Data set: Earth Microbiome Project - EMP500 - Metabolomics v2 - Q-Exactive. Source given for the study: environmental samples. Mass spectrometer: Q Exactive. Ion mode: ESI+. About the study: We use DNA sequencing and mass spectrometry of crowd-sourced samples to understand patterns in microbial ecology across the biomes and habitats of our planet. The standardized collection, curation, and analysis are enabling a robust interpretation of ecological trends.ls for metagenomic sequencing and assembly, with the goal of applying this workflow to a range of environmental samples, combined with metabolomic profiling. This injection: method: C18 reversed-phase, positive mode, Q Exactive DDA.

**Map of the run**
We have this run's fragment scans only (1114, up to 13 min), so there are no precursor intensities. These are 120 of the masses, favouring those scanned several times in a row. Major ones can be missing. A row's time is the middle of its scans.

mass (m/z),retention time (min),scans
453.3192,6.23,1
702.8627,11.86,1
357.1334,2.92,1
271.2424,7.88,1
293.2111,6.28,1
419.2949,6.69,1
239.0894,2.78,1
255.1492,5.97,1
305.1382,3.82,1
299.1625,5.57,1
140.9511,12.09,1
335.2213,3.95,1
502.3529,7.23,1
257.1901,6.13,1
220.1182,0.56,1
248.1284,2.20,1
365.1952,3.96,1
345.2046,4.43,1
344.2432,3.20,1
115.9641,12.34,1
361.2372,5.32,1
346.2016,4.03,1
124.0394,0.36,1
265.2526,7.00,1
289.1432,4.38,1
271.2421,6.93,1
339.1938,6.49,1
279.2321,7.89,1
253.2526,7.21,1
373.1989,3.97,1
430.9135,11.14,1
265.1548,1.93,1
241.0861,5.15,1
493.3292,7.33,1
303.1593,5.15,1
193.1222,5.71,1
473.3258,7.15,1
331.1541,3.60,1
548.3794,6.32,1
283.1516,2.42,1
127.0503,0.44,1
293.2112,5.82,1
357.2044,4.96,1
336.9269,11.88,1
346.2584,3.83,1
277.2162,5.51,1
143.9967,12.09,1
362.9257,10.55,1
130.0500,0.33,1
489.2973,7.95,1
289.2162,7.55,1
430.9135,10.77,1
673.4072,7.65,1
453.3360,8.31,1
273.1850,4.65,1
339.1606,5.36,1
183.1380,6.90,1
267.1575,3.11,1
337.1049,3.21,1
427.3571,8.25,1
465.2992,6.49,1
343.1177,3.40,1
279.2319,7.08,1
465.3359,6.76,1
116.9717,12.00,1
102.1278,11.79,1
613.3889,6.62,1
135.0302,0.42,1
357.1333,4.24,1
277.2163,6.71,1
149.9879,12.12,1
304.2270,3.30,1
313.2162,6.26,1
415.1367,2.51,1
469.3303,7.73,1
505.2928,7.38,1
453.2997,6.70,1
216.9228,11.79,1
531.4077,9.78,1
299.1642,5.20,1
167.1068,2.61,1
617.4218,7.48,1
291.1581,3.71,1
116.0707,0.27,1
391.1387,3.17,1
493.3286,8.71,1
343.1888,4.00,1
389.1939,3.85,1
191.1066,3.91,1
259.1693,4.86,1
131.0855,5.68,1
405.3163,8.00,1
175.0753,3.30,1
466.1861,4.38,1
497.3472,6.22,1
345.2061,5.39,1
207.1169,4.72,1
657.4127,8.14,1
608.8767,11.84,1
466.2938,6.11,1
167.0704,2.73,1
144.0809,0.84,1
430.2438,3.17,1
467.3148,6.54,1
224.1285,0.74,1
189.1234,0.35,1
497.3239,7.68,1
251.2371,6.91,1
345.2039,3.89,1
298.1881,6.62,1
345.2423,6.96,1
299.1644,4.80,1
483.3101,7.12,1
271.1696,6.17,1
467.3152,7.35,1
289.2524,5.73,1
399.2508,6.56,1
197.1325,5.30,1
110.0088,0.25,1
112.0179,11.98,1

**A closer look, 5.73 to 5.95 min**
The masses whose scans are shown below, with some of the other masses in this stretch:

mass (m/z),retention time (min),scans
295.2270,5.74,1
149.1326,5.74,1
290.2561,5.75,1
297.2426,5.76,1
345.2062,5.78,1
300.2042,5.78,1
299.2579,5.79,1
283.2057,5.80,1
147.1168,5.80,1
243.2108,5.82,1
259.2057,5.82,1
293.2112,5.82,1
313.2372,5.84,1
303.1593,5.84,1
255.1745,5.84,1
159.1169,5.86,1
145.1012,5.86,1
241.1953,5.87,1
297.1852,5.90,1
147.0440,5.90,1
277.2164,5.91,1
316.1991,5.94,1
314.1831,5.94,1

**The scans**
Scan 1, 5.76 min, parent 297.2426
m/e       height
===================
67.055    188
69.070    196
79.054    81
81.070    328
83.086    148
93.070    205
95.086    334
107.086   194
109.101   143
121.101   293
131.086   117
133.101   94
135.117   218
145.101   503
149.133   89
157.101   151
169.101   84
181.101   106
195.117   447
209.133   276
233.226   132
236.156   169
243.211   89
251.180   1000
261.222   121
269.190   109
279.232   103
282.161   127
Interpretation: Composition C18H33O3+; not identified further. Estimated probability 0.92.
Annotated peaks:
  67.055 = C5H7+
  69.070 = C5H9+
  79.054 = C6H7+
  81.070 = C6H9+
  83.086 = C6H11+
  93.070 = C7H9+
  95.086 = C7H11+
  107.086 = C8H11+
  109.101 = C8H13+
  149.133 = C11H17+
  233.226 = C17H29+
  243.211 = C18H27+
  261.222 = C18H29O+
  279.232 = C18H31O2+

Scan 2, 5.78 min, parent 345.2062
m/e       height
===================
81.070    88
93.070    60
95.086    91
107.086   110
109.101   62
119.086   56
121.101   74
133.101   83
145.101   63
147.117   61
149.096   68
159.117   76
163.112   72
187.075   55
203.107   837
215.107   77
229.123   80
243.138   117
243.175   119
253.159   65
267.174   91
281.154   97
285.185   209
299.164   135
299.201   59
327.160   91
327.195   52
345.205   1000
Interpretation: Ion C21H29O4+, likely [M+H]+ of C21H28O4; structure open. Estimated probability 0.92.
Annotated peaks:
  81.070 = C6H9+
  93.070 = C7H9+
  95.086 = C7H11+
  107.086 = C8H11+
  109.101 = C8H13+
  119.086 = C9H11+
  149.096 = C10H13O+
  163.112 = C11H15O+
  187.075 = C12H11O2+
  203.107 = C13H15O2+
  215.107 = C14H15O2+
  229.123 = C15H17O2+
  243.138 = C16H19O2+
  243.175 = C17H23O+
  253.159 = C18H21O+
  267.174 = C19H23O+
  281.154 = C19H21O2+
  285.185 = C19H25O2+
  299.164 = C19H23O3+
  299.201 = C20H27O2+
  327.195 = C21H27O3+
  345.205 = C21H29O4+ (precursor)

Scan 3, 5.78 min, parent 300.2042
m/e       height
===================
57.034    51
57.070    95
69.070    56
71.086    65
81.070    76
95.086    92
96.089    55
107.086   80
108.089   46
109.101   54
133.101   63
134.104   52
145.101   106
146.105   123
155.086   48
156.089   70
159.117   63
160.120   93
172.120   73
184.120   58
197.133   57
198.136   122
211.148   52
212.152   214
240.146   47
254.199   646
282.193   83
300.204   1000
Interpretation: Composition C20H27O2+; not identified further. The selected precursor is its M+1 isotope peak.

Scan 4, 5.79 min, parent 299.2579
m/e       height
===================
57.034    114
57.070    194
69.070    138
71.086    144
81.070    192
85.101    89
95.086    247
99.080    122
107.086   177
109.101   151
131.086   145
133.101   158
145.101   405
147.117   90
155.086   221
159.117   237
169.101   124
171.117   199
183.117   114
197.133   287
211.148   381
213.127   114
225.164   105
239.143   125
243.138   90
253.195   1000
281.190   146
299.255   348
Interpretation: Best ion formula, uncertain: C18H35O3+.

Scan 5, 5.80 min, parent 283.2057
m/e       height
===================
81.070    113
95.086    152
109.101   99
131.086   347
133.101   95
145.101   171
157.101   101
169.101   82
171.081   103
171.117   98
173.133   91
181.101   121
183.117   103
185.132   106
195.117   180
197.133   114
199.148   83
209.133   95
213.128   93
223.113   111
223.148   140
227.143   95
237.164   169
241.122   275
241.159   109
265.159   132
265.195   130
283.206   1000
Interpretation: Composition C20H27O+; not identified further. Estimated probability 1.00.
Annotated peaks:
  81.070 = C6H9+
  95.086 = C7H11+
  109.101 = C8H13+
  169.101 = C13H13+
  171.081 = C12H11O+
  181.101 = C14H13+
  183.117 = C14H15+
  185.132 = C14H17+
  195.117 = C15H15+
  197.133 = C15H17+
  199.148 = C15H19+
  209.133 = C16H17+
  213.128 = C15H17O+
  223.148 = C17H19+
  227.143 = C16H19O+
  237.164 = C18H21+
  241.159 = C17H21O+
  265.195 = C20H25+
  283.206 = C20H27O+ (precursor)

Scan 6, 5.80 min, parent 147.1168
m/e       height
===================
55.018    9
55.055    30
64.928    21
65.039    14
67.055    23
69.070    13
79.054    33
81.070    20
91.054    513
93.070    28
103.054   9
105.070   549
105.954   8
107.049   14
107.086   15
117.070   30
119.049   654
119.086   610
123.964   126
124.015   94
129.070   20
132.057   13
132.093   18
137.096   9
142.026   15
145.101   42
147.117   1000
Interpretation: Composition C11H15+; not identified further. Estimated probability 1.00.
Annotated peaks:
  55.055 = C4H7+
  79.054 = C6H7+
  91.054 = C7H7+
  93.070 = C7H9+
  105.070 = C8H9+
  117.070 = C9H9+
  119.086 = C9H11+

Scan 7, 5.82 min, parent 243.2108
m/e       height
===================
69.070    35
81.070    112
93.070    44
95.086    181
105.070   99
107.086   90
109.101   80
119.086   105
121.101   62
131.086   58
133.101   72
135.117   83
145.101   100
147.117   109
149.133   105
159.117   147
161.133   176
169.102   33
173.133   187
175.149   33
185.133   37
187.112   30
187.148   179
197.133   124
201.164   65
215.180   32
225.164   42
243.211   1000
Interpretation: Composition C18H27+; not identified further. Estimated probability 1.00.
Annotated peaks:
  69.070 = C5H9+
  81.070 = C6H9+
  93.070 = C7H9+
  95.086 = C7H11+
  105.070 = C8H9+
  107.086 = C8H11+
  109.101 = C8H13+
  119.086 = C9H11+
  149.133 = C11H17+
  161.133 = C12H17+
  175.149 = C13H19+
  185.133 = C14H17+
  187.148 = C14H19+
  201.164 = C15H21+
  215.180 = C16H23+
  243.211 = C18H27+ (precursor)

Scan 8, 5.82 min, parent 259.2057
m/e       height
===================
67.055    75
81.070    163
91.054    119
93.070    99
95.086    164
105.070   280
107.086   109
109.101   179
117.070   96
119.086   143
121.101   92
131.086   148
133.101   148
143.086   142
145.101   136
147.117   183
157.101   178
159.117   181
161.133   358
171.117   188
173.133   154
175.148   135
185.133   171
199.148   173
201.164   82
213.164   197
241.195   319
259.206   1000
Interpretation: Composition C18H27O+; not identified further. Estimated probability 1.00. Likely class: Fatty Acyls.
Annotated peaks:
  67.055 = C5H7+
  81.070 = C6H9+
  91.054 = C7H7+
  93.070 = C7H9+
  95.086 = C7H11+
  105.070 = C8H9+
  107.086 = C8H11+
  109.101 = C8H13+
  117.070 = C9H9+
  119.086 = C9H11+
  143.086 = C11H11+
  161.133 = C12H17+
  175.148 = C13H19+
  185.133 = C14H17+
  199.148 = C15H19+
  201.164 = C15H21+
  213.164 = C16H21+
  241.195 = C18H25+
  259.206 = C18H27O+ (precursor)

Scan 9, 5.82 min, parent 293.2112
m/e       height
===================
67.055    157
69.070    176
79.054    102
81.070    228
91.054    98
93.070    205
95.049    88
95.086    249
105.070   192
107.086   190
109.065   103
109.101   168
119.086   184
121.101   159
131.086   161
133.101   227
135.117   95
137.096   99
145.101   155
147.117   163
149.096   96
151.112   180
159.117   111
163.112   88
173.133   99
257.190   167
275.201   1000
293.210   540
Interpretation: Composition C18H29O3+; not identified further. Estimated probability 1.00.
Annotated peaks:
  67.055 = C5H7+
  69.070 = C5H9+
  79.054 = C6H7+
  81.070 = C6H9+
  91.054 = C7H7+
  93.070 = C7H9+
  95.049 = C6H7O+
  95.086 = C7H11+
  105.070 = C8H9+
  107.086 = C8H11+
  109.065 = C7H9O+
  109.101 = C8H13+
  119.086 = C9H11+
  137.096 = C9H13O+
  149.096 = C10H13O+
  151.112 = C10H15O+
  163.112 = C11H15O+
  257.190 = C18H25O+
  275.201 = C18H27O2+
  293.210 = C18H29O3+ (precursor)

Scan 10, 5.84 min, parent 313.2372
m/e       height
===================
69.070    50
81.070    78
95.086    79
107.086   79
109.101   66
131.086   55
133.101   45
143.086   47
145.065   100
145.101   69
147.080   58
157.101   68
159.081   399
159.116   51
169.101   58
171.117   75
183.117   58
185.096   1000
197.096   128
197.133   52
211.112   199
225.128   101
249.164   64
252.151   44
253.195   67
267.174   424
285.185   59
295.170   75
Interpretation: Composition C18H33O4+; not identified further. This scan alone may not settle the call.

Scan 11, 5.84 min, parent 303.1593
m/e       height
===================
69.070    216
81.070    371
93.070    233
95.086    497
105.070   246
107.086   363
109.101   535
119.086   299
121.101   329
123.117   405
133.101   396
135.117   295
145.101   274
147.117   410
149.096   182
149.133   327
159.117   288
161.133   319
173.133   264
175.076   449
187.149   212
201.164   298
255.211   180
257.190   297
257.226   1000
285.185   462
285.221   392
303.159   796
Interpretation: Composition C18H23O4+; not identified further. Estimated probability 0.99.
Annotated peaks:
  69.070 = C5H9+
  81.070 = C6H9+
  93.070 = C7H9+
  95.086 = C7H11+
  105.070 = C8H9+
  107.086 = C8H11+
  109.101 = C8H13+
  119.086 = C9H11+
  123.117 = C9H15+
  149.096 = C10H13O+
  149.133 = C11H17+
  161.133 = C12H17+
  175.076 = C11H11O2+
  187.149 = C14H19+
  201.164 = C15H21+
  303.159 = C18H23O4+ (precursor)

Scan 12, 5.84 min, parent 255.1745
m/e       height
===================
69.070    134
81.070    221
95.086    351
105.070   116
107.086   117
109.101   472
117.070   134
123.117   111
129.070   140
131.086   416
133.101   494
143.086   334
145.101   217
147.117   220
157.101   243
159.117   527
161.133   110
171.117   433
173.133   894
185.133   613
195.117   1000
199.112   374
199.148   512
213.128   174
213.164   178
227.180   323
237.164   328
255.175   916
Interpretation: Composition C18H23O+; not identified further. Estimated probability 0.99.
Annotated peaks:
  69.070 = C5H9+
  81.070 = C6H9+
  95.086 = C7H11+
  105.070 = C8H9+
  107.086 = C8H11+
  109.101 = C8H13+
  117.070 = C9H9+
  123.117 = C9H15+
  129.070 = C10H9+
  143.086 = C11H11+
  161.133 = C12H17+
  185.133 = C14H17+
  195.117 = C15H15+
  199.112 = C14H15O+
  199.148 = C15H19+
  213.128 = C15H17O+
  213.164 = C16H21+
  227.180 = C17H23+
  237.164 = C18H21+
  255.175 = C18H23O+ (precursor)

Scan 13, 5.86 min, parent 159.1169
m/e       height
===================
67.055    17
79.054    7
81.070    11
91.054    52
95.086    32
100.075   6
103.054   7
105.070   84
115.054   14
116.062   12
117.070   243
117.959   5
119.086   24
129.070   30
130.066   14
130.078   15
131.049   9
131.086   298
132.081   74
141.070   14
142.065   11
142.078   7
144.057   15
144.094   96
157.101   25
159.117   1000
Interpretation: Composition C12H15+; not identified further. Estimated probability 1.00.
Annotated peaks:
  67.055 = C5H7+
  91.054 = C7H7+
  95.086 = C7H11+
  105.070 = C8H9+
  115.054 = C9H7+
  117.070 = C9H9+
  119.086 = C9H11+
  129.070 = C10H9+
  144.094 = C11H12+•

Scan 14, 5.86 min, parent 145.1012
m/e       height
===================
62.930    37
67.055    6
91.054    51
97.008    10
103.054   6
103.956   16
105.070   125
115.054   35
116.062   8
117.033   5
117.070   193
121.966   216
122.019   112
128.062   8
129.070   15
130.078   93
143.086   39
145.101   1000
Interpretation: Composition C11H13+; not identified further. Estimated probability 1.00.
Annotated peaks:
  91.054 = C7H7+
  105.070 = C8H9+
  115.054 = C9H7+
  117.070 = C9H9+
  129.070 = C10H9+
  130.078 = C10H10+•

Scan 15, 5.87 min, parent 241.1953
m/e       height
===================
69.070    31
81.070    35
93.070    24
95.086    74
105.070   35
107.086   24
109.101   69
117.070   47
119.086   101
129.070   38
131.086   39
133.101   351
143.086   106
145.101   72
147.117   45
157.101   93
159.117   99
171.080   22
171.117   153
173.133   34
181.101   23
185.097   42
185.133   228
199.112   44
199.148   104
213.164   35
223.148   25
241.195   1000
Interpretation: Composition C18H25+; not identified further. Estimated probability 1.00.
Annotated peaks:
  69.070 = C5H9+
  81.070 = C6H9+
  93.070 = C7H9+
  95.086 = C7H11+
  105.070 = C8H9+
  107.086 = C8H11+
  109.101 = C8H13+
  117.070 = C9H9+
  119.086 = C9H11+
  129.070 = C10H9+
  143.086 = C11H11+
  185.133 = C14H17+
  199.148 = C15H19+
  213.164 = C16H21+
  241.195 = C18H25+ (precursor)

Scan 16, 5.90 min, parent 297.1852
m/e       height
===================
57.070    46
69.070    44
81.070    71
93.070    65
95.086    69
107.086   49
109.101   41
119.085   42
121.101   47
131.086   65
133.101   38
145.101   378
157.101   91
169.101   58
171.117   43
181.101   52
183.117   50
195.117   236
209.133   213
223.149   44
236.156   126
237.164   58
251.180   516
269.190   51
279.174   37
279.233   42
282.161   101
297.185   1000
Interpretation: Composition C20H25O2+; not identified further. Estimated probability 1.00. Likely class: Prenol lipids.
Annotated peaks:
  57.070 = C4H9+
  69.070 = C5H9+
  81.070 = C6H9+
  93.070 = C7H9+
  95.086 = C7H11+
  107.086 = C8H11+
  109.101 = C8H13+
  119.085 = C9H11+
  169.101 = C13H13+
  181.101 = C14H13+
  183.117 = C14H15+
  195.117 = C15H15+
  209.133 = C16H17+
  223.149 = C17H19+
  236.156 = C18H20+•
  237.164 = C18H21+
  251.180 = C19H23+
  269.190 = C19H25O+
  279.174 = C20H23O+
  282.161 = C19H22O2+•
  297.185 = C20H25O2+ (precursor)

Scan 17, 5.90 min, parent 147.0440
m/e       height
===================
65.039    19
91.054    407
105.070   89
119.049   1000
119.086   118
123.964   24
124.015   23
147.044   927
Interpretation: Composition C9H7O2+; not identified further. Estimated probability 1.00.
Annotated peaks:
  91.054 = C7H7+
  119.049 = C8H7O+
  147.044 = C9H7O2+ (precursor)

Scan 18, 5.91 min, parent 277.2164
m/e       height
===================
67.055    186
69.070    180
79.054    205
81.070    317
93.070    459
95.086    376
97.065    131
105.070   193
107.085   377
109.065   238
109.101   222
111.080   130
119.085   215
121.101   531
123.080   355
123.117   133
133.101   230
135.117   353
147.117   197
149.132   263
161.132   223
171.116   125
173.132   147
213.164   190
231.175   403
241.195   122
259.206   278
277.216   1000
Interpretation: Composition C18H29O2+; not identified further. Estimated probability 1.00.
Annotated peaks:
  67.055 = C5H7+
  69.070 = C5H9+
  79.054 = C6H7+
  81.070 = C6H9+
  93.070 = C7H9+
  95.086 = C7H11+
  97.065 = C6H9O+
  105.070 = C8H9+
  107.085 = C8H11+
  109.065 = C7H9O+
  109.101 = C8H13+
  111.080 = C7H11O+
  119.085 = C9H11+
  123.080 = C8H11O+
  123.117 = C9H15+
  149.132 = C11H17+
  161.132 = C12H17+
  213.164 = C16H21+
  231.175 = C16H23O+
  241.195 = C18H25+
  259.206 = C18H27O+
  277.216 = C18H29O2+ (precursor)

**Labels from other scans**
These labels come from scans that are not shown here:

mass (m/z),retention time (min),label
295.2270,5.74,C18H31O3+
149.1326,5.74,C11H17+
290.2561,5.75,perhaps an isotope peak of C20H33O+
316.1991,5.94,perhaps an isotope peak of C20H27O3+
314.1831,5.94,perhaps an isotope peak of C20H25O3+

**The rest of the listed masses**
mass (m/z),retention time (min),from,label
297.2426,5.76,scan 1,C18H33O3+
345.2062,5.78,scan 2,probably C21H28O4 [M+H]+
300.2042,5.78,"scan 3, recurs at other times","perhaps an isotope peak of C20H27O2+ (perhaps background, or a peak's tail)"
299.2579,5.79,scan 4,tentatively C18H35O3+
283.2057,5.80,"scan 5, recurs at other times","C20H27O+ (perhaps background, or a peak's tail)"
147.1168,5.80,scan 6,C11H15+
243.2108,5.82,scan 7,C18H27+
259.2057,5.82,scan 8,C18H27O+
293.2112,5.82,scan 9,C18H29O3+
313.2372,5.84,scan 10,probably C18H33O4+
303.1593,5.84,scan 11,C18H23O4+
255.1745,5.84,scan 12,C18H23O+
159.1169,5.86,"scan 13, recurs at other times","C12H15+ (perhaps background, or a peak's tail)"
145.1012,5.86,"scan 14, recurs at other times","C11H13+ (perhaps background, or a peak's tail)"
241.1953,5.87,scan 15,C18H25+
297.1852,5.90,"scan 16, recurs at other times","C20H25O2+ (perhaps background, or a peak's tail)"
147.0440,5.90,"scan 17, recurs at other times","C9H7O2+ (perhaps background, or a peak's tail)"
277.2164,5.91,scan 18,C18H29O2+